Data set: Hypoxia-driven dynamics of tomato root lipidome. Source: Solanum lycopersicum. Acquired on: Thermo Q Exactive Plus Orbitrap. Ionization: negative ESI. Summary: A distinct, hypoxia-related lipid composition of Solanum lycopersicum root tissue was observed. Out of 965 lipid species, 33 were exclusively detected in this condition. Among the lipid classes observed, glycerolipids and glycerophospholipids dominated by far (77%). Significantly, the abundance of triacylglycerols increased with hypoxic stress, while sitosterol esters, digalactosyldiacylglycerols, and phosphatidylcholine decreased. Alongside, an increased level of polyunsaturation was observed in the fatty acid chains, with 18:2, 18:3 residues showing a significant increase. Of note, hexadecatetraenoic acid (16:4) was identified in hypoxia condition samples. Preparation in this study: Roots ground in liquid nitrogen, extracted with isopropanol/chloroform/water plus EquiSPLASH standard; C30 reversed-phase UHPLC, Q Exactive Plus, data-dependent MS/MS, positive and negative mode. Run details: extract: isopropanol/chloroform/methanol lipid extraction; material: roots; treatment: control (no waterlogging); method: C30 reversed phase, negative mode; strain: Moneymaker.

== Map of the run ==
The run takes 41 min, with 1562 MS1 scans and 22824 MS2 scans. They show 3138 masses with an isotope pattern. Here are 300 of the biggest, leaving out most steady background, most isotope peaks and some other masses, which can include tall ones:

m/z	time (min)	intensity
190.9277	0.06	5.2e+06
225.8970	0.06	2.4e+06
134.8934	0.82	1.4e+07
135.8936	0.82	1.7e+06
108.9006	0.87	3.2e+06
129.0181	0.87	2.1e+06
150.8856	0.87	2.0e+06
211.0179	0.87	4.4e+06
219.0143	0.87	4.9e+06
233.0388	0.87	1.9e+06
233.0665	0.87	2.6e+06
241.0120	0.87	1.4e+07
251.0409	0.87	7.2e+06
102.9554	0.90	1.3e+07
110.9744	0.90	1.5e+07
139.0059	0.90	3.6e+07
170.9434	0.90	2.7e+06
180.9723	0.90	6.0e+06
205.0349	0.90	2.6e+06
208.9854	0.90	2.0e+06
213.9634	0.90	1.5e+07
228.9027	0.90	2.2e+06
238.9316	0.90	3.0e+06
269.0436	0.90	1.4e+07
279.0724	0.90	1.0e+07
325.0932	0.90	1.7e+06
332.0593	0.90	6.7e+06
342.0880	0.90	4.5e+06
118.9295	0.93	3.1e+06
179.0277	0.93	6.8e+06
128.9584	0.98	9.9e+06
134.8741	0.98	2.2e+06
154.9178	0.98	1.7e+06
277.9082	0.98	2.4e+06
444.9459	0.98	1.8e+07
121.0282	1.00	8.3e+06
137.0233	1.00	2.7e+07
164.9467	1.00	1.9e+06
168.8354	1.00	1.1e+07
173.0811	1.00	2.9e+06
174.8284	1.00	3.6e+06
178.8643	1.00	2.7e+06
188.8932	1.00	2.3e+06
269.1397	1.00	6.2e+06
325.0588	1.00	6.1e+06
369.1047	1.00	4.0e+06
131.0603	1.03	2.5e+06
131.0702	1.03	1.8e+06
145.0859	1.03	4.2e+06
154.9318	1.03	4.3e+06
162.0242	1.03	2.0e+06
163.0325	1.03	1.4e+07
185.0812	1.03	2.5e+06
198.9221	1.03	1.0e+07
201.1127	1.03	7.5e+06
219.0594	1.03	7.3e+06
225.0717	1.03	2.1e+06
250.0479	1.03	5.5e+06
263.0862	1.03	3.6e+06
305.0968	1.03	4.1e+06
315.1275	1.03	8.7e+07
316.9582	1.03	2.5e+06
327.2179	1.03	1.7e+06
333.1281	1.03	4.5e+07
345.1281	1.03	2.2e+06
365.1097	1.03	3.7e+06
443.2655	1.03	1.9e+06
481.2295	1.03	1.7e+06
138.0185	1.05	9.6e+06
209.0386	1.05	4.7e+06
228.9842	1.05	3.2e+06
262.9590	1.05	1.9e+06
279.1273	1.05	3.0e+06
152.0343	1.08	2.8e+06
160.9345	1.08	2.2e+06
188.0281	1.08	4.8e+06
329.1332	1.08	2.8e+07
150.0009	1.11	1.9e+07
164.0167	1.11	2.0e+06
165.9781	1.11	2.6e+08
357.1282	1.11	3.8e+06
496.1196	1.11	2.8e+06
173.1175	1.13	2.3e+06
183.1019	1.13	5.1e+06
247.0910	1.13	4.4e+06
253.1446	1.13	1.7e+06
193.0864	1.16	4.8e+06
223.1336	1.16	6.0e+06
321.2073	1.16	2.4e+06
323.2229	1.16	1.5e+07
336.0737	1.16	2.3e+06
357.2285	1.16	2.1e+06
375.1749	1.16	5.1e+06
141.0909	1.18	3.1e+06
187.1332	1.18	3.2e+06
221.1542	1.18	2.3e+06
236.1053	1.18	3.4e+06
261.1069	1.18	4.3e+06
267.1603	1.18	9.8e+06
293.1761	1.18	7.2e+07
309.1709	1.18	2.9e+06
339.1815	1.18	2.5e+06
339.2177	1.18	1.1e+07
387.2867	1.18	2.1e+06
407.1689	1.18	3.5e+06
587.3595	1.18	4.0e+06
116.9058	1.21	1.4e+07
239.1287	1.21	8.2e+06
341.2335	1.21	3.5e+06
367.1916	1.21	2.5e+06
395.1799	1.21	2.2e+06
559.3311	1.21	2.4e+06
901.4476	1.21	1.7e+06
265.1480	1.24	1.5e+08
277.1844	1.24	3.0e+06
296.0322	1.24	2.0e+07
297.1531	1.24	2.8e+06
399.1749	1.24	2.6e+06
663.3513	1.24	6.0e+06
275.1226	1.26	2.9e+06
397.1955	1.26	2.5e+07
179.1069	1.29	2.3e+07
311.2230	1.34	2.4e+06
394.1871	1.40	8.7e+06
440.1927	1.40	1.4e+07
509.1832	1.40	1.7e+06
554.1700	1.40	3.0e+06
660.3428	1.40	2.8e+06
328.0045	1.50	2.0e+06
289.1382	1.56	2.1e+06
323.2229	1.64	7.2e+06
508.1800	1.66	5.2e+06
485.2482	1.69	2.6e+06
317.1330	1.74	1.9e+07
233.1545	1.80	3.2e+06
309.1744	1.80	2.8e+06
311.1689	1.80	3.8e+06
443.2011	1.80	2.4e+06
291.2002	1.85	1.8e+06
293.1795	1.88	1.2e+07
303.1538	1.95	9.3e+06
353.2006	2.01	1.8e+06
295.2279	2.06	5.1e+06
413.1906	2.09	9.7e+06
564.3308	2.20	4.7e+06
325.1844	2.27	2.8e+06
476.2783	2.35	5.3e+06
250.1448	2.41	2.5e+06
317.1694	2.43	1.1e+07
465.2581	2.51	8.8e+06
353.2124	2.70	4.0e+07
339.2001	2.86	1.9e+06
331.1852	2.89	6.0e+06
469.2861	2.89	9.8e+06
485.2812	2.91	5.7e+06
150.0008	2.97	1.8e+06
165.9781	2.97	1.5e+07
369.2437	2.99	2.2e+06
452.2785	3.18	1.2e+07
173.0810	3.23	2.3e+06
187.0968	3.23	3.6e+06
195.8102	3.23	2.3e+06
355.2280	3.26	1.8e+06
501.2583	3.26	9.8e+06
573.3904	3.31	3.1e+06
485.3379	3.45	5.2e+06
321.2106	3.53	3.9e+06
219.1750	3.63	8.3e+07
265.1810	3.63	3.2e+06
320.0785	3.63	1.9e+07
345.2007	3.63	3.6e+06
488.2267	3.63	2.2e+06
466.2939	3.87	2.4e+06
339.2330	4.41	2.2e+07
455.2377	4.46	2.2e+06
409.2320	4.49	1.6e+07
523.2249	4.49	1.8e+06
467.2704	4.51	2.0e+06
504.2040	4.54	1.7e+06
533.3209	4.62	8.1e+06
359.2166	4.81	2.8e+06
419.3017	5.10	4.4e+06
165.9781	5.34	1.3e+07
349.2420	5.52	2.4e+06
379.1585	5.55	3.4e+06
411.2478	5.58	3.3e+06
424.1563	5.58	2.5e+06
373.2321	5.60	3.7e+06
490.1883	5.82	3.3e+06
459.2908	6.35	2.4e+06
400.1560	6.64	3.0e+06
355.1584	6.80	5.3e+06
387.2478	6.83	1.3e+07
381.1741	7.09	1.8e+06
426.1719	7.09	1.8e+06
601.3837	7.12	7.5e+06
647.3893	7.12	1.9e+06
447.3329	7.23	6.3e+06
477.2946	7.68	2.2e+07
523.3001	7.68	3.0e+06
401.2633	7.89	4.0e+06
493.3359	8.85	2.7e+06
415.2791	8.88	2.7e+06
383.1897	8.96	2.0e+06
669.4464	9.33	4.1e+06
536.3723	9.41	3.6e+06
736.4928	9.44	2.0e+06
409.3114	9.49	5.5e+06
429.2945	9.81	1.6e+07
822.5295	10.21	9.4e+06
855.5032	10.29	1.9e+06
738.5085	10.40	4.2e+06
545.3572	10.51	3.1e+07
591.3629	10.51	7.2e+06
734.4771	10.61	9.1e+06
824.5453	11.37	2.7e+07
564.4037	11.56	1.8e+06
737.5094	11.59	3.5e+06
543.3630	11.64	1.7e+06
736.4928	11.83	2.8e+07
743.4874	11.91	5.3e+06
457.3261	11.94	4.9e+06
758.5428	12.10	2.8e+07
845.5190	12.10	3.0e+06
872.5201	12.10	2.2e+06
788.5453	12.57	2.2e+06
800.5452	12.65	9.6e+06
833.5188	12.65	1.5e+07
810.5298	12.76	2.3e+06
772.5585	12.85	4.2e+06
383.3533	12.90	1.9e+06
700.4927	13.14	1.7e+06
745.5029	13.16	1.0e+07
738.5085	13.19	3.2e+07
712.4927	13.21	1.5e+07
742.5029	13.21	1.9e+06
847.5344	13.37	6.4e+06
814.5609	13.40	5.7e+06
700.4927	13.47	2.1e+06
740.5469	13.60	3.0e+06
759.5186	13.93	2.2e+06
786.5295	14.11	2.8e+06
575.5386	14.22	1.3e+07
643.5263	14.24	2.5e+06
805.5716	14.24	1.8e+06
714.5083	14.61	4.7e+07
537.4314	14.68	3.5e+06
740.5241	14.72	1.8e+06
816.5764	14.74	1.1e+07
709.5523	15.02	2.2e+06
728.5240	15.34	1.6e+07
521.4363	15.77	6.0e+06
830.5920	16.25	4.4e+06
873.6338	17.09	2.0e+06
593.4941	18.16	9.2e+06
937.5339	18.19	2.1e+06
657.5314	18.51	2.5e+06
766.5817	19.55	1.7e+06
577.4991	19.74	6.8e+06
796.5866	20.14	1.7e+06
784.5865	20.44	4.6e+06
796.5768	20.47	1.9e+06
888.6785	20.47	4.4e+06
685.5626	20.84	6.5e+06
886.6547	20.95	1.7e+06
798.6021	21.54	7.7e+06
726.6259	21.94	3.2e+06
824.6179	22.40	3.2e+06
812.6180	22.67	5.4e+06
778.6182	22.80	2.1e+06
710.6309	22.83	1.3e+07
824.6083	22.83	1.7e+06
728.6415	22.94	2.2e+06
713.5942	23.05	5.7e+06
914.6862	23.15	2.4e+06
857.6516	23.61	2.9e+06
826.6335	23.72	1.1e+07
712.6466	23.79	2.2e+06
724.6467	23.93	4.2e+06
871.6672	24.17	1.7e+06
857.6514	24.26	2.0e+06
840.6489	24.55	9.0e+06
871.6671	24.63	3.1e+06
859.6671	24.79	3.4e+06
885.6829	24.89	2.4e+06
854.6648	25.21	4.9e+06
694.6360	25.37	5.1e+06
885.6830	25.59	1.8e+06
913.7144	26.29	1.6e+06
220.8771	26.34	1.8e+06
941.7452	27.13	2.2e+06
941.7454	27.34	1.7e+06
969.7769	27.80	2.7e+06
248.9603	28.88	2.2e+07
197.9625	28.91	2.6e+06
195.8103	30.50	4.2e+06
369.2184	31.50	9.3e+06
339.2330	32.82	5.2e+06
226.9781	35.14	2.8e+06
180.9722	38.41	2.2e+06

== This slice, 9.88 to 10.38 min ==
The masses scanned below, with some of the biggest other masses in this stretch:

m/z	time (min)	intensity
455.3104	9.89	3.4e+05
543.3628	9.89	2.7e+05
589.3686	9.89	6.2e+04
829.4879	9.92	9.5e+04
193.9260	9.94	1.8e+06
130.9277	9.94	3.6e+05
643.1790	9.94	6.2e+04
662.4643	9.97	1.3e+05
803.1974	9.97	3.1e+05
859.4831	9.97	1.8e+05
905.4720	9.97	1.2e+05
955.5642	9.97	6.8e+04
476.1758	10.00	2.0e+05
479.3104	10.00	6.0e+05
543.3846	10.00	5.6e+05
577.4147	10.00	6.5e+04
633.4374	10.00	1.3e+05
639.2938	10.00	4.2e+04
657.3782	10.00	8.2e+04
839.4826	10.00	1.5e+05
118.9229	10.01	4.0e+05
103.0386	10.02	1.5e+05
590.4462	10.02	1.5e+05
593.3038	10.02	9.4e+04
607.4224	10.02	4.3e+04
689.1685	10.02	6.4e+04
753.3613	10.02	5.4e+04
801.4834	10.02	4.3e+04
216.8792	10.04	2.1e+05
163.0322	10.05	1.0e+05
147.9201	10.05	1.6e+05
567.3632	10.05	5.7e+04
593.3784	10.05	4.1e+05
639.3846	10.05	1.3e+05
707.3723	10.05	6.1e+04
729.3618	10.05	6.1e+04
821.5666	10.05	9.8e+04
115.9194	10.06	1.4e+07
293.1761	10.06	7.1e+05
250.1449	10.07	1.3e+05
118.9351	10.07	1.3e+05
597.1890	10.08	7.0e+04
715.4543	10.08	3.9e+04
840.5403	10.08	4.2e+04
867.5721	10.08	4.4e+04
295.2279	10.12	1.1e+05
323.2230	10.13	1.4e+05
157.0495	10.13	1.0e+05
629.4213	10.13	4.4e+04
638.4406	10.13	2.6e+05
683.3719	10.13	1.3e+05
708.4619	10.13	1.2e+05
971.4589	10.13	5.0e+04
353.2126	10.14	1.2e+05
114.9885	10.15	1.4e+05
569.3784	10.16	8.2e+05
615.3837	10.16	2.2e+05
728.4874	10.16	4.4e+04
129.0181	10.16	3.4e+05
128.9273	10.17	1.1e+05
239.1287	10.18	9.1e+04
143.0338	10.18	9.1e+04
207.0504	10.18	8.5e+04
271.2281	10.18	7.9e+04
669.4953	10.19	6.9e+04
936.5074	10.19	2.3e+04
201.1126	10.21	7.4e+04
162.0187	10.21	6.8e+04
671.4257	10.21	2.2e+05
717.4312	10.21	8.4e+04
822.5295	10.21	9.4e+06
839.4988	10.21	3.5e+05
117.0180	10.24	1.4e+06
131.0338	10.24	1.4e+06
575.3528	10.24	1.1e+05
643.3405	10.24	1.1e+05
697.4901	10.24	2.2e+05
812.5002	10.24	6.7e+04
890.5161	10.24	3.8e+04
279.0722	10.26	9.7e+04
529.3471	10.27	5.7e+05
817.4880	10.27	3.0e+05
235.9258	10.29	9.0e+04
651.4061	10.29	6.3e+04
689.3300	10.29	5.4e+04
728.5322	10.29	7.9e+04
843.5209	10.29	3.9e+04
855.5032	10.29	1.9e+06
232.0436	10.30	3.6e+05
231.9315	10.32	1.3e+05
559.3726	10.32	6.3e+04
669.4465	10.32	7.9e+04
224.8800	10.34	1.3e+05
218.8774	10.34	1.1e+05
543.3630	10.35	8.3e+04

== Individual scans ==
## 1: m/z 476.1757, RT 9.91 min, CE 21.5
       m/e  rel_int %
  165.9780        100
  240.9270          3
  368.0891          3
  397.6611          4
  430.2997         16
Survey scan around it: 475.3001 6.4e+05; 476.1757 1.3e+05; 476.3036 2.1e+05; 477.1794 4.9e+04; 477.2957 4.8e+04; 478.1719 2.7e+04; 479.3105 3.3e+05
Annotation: Ranked ion formulas (unconfirmed): C24H30NO7S- 0.12. The spectrum may be mixed.

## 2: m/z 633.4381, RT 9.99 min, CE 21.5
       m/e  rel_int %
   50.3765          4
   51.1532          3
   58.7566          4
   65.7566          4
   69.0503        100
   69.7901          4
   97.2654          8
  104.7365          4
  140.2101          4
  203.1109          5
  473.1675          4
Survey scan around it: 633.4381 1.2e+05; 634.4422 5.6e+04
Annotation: Ion formula probably C37H61O8-. This scan alone may not settle the call. Some main peaks are unassigned, so the spectrum may be mixed.

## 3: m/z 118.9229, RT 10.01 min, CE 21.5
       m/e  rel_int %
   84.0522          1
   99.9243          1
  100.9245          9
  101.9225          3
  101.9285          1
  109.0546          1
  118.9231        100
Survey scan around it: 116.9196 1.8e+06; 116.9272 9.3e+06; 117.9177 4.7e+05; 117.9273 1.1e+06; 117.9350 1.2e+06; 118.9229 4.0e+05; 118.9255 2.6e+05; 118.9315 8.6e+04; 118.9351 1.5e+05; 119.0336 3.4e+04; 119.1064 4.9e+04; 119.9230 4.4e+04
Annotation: Reads as inorganic or metal-containing ion. Estimated probability 0.80. The spectrum may be mixed.

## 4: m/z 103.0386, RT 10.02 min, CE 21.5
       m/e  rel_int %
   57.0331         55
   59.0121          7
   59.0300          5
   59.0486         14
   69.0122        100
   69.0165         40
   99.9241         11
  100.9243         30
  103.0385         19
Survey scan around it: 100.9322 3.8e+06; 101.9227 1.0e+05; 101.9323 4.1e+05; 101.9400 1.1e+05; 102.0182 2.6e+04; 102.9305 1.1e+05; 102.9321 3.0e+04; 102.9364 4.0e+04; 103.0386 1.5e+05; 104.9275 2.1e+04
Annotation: Losses from the precursor: CH2O2 to 57.0331. The spectrum may be mixed.

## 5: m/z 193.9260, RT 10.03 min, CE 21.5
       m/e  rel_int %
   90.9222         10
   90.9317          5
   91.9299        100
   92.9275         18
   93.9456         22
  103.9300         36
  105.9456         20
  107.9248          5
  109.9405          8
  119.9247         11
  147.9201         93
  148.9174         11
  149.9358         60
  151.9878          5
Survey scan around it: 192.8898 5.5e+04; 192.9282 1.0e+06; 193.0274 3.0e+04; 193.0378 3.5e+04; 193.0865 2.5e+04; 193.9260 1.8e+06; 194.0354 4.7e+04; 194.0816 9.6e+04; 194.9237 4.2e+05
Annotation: Reads as inorganic or metal-containing ion. Estimated probability 0.80.

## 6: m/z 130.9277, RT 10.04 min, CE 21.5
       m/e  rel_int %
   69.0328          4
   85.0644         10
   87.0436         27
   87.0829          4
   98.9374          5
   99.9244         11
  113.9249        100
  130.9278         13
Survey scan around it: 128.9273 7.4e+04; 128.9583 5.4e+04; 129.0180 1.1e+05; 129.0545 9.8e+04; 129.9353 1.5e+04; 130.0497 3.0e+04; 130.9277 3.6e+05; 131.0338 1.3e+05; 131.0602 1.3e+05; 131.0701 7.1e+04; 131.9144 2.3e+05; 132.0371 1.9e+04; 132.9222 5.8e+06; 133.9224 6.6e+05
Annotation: Reads as inorganic or metal-containing ion. Estimated probability 0.80.

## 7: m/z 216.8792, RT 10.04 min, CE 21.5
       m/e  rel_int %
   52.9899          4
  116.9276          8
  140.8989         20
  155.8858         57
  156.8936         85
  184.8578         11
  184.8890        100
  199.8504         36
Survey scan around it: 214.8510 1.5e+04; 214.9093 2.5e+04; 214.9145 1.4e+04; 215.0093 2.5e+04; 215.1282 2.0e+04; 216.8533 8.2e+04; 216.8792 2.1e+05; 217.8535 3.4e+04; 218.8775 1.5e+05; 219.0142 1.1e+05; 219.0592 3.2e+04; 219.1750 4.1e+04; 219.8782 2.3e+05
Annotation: Reads as inorganic or metal-containing ion. Estimated probability 0.80.

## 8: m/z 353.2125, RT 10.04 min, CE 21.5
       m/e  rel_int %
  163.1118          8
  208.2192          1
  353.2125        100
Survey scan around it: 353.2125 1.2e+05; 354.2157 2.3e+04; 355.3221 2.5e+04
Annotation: Ion formula C23H29O3-; adduct and structure open. This scan alone may not settle the call.

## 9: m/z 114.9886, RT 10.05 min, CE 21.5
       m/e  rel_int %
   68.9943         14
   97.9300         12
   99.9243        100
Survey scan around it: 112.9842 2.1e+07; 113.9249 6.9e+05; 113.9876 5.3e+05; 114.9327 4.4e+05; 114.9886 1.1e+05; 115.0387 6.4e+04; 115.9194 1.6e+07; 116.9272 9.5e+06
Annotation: Reads as inorganic or metal-containing ion. This scan alone may not settle the call. Estimated probability 0.78. The spectrum may be mixed.

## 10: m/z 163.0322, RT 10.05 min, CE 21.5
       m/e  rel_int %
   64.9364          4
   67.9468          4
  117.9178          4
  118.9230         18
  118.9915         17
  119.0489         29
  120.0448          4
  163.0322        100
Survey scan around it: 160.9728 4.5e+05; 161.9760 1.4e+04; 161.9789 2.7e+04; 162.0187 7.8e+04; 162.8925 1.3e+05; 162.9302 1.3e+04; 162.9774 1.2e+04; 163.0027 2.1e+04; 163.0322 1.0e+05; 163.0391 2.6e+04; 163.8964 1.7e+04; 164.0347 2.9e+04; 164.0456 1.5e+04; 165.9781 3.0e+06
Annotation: Reads as inorganic or metal-containing ion. This scan alone may not settle the call. Estimated probability 0.78. The spectrum may be mixed.

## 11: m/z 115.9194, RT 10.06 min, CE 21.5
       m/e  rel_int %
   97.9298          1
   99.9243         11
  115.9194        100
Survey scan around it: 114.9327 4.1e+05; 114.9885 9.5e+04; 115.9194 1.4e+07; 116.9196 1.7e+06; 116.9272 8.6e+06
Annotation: Reads as inorganic or metal-containing ion. This scan alone may not settle the call. Estimated probability 0.78.

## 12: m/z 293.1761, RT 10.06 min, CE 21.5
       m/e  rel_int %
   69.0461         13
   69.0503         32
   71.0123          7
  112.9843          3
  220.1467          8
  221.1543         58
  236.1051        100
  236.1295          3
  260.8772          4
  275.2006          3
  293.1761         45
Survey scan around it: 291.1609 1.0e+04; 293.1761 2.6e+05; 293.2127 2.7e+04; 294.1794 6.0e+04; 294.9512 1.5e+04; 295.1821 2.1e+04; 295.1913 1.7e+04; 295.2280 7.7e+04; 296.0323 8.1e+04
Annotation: Ion formula C17H25O4-; adduct and structure open. This scan alone may not settle the call. Estimated probability 0.97.
Assigned peaks:
- 221.1543: C14H21O2- (loss of C3H4O2)
- 236.1051: C13H16O4-•
- 293.1761: C17H25O4- (precursor)

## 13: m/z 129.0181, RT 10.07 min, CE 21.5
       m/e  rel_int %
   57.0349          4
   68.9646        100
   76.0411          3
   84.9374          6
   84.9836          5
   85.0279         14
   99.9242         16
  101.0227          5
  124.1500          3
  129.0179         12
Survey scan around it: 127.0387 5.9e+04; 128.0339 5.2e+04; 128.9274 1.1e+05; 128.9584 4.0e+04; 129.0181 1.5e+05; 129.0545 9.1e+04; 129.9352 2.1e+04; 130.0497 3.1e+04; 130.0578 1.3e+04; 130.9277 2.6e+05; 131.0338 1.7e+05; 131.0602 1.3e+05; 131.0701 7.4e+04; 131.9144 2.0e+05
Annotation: Reads as inorganic or metal-containing ion. Estimated probability 0.80. The spectrum may be mixed.

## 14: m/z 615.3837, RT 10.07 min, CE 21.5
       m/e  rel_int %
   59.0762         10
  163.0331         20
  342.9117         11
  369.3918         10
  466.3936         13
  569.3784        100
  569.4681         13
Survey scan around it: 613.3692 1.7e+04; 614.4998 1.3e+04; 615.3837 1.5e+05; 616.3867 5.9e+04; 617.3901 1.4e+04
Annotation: Ranked ion formulas (unconfirmed): C35H55N2O5S- 0.16. Losses from the precursor: CH2O2 to 569.3784.

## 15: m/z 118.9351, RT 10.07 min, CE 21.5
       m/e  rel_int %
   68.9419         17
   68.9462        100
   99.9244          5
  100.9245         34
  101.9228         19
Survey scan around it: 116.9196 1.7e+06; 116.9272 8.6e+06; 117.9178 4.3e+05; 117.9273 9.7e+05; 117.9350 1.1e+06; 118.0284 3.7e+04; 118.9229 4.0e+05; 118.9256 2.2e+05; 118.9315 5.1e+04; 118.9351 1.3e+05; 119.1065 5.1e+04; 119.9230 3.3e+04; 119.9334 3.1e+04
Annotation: Reads as inorganic or metal-containing ion. Estimated probability 0.80. The spectrum may be mixed.

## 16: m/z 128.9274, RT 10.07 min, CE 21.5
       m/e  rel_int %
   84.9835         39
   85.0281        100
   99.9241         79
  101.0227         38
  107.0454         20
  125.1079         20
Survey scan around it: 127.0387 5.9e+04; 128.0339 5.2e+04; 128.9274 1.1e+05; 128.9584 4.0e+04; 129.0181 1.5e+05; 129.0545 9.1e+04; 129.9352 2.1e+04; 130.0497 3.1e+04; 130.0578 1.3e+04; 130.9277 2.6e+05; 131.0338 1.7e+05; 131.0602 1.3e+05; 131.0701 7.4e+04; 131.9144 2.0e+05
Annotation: Reads as inorganic or metal-containing ion. This scan alone may not settle the call. Estimated probability 0.78. The spectrum may be mixed.

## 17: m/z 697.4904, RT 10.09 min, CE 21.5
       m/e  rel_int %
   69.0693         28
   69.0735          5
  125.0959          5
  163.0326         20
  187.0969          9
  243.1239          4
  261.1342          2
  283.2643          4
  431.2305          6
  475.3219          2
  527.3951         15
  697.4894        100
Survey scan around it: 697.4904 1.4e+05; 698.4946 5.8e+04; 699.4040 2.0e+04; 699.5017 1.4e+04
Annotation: Ion formula C39H69O10-; adduct and structure open. This scan alone may not settle the call.

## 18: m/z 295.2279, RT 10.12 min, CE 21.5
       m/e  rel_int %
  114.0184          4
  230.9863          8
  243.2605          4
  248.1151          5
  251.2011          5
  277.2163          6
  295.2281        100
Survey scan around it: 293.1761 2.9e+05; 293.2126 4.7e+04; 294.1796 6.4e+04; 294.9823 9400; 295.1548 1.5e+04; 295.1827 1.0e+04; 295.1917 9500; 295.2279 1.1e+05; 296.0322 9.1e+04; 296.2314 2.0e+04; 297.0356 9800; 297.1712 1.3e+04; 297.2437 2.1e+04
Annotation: Ion formula C18H31O3-; adduct and structure open.

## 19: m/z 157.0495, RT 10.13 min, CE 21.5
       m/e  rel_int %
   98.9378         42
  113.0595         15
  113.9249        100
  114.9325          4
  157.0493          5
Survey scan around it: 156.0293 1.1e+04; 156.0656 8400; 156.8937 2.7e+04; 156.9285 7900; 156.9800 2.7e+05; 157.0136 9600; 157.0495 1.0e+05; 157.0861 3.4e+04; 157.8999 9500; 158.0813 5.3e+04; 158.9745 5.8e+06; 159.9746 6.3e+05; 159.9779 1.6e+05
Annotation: Reads as inorganic or metal-containing ion. Estimated probability 0.80. The spectrum may be mixed.

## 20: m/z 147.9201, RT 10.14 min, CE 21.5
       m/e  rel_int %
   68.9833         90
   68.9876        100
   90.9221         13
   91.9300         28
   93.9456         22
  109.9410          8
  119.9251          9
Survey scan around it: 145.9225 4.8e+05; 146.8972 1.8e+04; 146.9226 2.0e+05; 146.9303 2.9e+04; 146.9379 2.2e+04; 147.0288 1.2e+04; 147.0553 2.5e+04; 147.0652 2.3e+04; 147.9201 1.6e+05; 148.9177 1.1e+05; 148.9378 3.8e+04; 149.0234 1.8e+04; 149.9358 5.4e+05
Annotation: Reads as inorganic or metal-containing ion. Estimated probability 0.80.

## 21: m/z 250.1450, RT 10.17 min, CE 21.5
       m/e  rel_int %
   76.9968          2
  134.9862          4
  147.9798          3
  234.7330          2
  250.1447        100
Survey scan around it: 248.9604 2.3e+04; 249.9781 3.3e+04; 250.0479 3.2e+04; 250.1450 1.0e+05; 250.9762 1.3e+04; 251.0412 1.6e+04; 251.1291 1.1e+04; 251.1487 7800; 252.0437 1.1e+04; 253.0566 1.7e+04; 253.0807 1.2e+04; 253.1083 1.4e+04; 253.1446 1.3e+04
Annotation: Reads as inorganic or metal-containing ion. This scan alone may not settle the call. Estimated probability 0.78.

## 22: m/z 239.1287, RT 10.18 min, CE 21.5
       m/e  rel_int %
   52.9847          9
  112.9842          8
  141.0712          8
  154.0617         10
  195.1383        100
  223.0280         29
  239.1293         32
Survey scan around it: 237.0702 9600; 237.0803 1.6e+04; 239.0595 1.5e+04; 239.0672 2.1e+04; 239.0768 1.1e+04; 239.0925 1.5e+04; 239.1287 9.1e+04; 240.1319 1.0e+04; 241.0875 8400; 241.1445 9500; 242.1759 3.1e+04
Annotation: Losses from the precursor: CO2 to 195.1383.

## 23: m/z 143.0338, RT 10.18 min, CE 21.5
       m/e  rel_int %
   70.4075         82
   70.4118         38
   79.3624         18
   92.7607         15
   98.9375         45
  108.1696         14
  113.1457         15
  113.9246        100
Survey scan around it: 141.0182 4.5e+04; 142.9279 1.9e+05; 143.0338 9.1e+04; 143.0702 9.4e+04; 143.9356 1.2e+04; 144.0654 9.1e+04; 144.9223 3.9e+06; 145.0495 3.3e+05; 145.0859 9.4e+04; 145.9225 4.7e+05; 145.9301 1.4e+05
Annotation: Reads as inorganic or metal-containing ion. This scan alone may not settle the call. Estimated probability 0.78. The spectrum may be mixed.

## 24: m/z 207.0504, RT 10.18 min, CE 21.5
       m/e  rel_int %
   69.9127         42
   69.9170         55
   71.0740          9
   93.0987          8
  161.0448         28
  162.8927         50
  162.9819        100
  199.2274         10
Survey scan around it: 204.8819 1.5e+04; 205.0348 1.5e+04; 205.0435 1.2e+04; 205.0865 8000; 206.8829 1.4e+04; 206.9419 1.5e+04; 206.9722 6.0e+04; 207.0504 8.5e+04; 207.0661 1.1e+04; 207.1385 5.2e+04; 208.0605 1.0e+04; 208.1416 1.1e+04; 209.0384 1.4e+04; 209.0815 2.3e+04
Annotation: Reads as inorganic or metal-containing ion. Estimated probability 0.80. The spectrum may be mixed.

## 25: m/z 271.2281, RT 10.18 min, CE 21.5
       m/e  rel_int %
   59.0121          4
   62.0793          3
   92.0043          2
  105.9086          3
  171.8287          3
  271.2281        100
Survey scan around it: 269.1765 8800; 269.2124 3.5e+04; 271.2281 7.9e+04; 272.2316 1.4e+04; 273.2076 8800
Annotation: Ion formula probably C16H31O3-.

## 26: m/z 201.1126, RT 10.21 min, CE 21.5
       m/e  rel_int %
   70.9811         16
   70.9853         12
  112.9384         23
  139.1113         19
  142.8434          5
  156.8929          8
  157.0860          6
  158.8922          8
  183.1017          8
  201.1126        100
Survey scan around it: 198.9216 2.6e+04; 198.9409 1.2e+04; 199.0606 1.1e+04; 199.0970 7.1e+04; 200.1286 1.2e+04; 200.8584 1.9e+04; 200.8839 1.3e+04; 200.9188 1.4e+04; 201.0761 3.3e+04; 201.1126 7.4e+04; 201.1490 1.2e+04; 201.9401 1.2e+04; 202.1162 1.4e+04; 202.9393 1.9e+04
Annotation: Ion C10H17O4-, likely [M-H]- of C10H18O4; structure open. The spectrum may be mixed.

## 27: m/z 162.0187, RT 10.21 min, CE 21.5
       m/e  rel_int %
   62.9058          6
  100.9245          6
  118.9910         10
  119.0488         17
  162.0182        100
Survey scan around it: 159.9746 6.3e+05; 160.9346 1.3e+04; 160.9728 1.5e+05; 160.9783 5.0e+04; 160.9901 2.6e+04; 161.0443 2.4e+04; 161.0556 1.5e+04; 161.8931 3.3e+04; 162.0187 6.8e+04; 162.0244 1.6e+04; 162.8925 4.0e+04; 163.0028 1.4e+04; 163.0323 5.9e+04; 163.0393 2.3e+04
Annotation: Reads as inorganic or metal-containing ion. This scan alone may not settle the call. Estimated probability 0.78.

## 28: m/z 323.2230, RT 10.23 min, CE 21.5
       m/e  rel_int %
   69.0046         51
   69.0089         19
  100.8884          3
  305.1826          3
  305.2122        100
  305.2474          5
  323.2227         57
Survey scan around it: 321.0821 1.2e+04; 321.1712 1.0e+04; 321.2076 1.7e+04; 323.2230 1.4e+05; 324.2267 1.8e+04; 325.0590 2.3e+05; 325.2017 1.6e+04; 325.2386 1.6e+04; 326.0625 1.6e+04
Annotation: Ion formula probably C19H31O4-. Estimated probability 0.71.
Assigned peaks:
- 305.2122: C19H29O3- (loss of H2O)
- 323.2227: C19H31O4- (precursor)

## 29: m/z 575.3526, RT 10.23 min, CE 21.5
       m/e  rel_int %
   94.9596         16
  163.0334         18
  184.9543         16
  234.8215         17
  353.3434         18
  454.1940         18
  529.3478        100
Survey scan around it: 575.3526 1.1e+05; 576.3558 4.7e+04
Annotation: Ranked ion formulas (unconfirmed): C32H51N2O5S- 0.38. Losses from the precursor: CH2O2 to 529.3478.

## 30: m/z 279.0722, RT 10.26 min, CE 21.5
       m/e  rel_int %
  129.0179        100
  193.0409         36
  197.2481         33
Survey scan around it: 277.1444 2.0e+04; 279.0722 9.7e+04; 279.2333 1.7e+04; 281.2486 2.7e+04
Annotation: Ion formula C10H15O9-; adduct and structure open. This scan alone may not settle the call.

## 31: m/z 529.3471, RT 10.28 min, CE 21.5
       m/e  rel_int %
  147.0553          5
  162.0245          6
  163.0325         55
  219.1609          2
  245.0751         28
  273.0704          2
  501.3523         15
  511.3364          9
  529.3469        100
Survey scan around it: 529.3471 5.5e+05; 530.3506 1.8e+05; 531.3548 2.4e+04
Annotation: Losses from the precursor: H2O to 511.3364, CO to 501.3523.

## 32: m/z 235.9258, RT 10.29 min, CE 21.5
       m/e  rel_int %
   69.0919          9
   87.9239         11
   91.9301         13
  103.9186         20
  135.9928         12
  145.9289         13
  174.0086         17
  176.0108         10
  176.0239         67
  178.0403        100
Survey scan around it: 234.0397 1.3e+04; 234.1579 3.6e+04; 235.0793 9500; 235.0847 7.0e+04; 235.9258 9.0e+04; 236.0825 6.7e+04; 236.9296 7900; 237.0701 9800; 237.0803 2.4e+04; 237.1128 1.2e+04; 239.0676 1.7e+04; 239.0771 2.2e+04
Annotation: Reads as inorganic or metal-containing ion. Estimated probability 0.80.

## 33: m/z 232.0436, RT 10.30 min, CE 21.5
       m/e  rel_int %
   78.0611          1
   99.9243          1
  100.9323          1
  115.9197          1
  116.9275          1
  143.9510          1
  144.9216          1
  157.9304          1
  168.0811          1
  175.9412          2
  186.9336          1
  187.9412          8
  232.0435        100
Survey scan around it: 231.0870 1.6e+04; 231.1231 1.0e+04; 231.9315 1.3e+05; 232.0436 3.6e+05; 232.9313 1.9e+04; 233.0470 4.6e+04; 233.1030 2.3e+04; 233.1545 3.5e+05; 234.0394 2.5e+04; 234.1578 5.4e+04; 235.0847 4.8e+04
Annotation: Reads as inorganic or metal-containing ion. Estimated probability 0.80.

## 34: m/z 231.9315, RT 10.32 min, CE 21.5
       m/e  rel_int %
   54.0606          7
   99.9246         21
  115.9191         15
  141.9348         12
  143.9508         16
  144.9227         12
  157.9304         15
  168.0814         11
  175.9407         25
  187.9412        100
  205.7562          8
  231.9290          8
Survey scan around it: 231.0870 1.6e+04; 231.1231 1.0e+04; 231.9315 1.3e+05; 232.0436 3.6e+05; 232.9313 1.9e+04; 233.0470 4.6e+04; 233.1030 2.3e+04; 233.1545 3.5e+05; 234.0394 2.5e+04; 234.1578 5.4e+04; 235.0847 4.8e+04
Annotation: Reads as inorganic or metal-containing ion. Estimated probability 0.80. The spectrum may be mixed.

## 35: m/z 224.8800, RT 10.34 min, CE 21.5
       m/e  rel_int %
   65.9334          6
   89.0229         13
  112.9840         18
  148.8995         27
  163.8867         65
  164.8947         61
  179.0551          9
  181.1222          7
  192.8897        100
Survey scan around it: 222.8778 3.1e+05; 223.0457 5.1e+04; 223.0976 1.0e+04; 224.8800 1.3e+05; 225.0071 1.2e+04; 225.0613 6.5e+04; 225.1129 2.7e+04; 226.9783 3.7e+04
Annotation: Reads as inorganic or metal-containing ion. Estimated probability 0.80.

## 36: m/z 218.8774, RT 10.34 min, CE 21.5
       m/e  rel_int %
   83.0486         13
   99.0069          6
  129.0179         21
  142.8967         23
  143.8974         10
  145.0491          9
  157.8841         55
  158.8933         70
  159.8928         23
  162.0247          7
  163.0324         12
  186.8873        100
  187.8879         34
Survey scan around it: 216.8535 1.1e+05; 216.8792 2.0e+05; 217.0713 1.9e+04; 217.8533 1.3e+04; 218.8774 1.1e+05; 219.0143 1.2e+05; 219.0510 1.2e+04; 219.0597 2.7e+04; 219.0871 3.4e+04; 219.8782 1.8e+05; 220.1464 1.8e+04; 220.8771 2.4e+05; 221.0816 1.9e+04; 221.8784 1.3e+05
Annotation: Reads as inorganic or metal-containing ion. Estimated probability 0.80. The spectrum may be mixed.

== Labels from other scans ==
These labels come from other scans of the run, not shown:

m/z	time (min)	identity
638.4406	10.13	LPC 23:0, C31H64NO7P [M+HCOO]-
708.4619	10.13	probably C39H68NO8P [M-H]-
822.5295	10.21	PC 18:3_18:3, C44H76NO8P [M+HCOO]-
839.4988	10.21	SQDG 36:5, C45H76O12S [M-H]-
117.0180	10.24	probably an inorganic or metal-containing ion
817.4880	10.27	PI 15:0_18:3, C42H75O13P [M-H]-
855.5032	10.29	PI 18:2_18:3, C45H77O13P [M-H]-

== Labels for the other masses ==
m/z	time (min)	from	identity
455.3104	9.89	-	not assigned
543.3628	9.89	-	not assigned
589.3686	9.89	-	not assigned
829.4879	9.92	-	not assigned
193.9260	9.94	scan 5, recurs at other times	probably an inorganic or metal-containing ion (perhaps background, or a peak's tail)
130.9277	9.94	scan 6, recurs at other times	probably an inorganic or metal-containing ion (perhaps background, or a peak's tail)
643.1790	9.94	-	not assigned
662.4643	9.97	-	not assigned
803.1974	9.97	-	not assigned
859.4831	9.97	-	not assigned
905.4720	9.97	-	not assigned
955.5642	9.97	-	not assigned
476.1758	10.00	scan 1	not assigned
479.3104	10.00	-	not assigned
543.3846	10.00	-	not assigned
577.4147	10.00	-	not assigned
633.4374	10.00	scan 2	tentatively C37H61O8- (the spectrum may be mixed)
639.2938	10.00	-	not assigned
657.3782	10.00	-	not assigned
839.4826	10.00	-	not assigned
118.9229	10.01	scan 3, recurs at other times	probably an inorganic or metal-containing ion (perhaps background, or a peak's tail)
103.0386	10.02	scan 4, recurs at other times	not assigned (perhaps background, or a peak's tail)
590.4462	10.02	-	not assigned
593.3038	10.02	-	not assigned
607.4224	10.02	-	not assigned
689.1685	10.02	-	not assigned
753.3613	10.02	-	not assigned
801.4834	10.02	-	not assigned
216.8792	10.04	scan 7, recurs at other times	probably an inorganic or metal-containing ion (perhaps background, or a peak's tail)
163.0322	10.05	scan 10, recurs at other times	probably an inorganic or metal-containing ion (perhaps background, or a peak's tail)
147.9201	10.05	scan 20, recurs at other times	probably an inorganic or metal-containing ion (perhaps background, or a peak's tail)
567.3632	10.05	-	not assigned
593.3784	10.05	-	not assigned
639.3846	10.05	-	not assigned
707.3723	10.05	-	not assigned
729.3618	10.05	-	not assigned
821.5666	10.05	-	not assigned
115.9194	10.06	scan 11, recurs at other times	probably an inorganic or metal-containing ion (perhaps background, or a peak's tail)
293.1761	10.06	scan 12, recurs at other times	probably C17H25O4- (perhaps background, or a peak's tail)
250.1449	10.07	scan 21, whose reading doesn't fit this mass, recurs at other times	not assigned (perhaps background, or a peak's tail)
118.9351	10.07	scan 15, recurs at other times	probably an inorganic or metal-containing ion (perhaps background, or a peak's tail)
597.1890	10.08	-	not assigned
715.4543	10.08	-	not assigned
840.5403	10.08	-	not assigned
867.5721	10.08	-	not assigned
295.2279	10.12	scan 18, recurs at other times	probably C18H31O3- (perhaps background, or a peak's tail)
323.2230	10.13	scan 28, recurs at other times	tentatively C19H31O4- (perhaps background, or a peak's tail)
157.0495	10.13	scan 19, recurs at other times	probably an inorganic or metal-containing ion (perhaps background, or a peak's tail)
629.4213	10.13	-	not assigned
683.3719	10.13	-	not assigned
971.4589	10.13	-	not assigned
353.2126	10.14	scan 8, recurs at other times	probably C23H29O3- (perhaps background, or a peak's tail)
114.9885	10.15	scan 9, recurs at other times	probably an inorganic or metal-containing ion (perhaps background, or a peak's tail)
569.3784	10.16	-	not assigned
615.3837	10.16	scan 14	not assigned
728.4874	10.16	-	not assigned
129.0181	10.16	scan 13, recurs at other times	probably an inorganic or metal-containing ion (perhaps background, or a peak's tail)
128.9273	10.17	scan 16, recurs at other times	probably an inorganic or metal-containing ion (perhaps background, or a peak's tail)
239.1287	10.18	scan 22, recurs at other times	not assigned (perhaps background, or a peak's tail)
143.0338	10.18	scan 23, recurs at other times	probably an inorganic or metal-containing ion (perhaps background, or a peak's tail)
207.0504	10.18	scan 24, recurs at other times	probably an inorganic or metal-containing ion (perhaps background, or a peak's tail)
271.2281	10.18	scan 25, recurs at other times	tentatively C16H31O3- (perhaps background, or a peak's tail)
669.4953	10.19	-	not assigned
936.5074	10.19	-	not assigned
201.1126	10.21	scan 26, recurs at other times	probably C10H18O4 [M-H]- (the spectrum may be mixed) (perhaps background, or a peak's tail)
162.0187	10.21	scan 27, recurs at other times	probably an inorganic or metal-containing ion (perhaps background, or a peak's tail)
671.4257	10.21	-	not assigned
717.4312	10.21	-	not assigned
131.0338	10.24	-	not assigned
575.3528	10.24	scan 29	not assigned
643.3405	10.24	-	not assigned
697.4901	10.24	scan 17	probably C39H69O10-
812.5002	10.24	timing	probably [M+Cl]- of the molecule that gives 822.5295 (PC 18:3_18:3)
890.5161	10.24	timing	probably [M+HCOO+HCOONa]- of the molecule that gives 822.5295 (PC 18:3_18:3)
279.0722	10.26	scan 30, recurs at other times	probably C10H15O9- (perhaps background, or a peak's tail)
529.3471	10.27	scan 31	not assigned
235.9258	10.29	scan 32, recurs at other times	probably an inorganic or metal-containing ion (perhaps background, or a peak's tail)
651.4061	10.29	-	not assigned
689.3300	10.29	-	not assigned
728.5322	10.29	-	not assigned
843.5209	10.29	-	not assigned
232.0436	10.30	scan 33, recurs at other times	probably an inorganic or metal-containing ion (perhaps background, or a peak's tail)
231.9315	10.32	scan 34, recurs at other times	probably an inorganic or metal-containing ion (perhaps background, or a peak's tail)
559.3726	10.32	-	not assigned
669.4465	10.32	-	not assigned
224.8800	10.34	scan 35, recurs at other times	probably an inorganic or metal-containing ion (perhaps background, or a peak's tail)
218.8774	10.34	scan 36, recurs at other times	probably an inorganic or metal-containing ion (perhaps background, or a peak's tail)
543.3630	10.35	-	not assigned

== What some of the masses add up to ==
- At 10.21 min, 3 masses probably come from one molecule, PC 18:3_18:3 (C44H76NO8P): 822.5295 [M+HCOO]-, 812.5002 [M+Cl]- and 890.5161 [M+HCOO+HCOONa]-.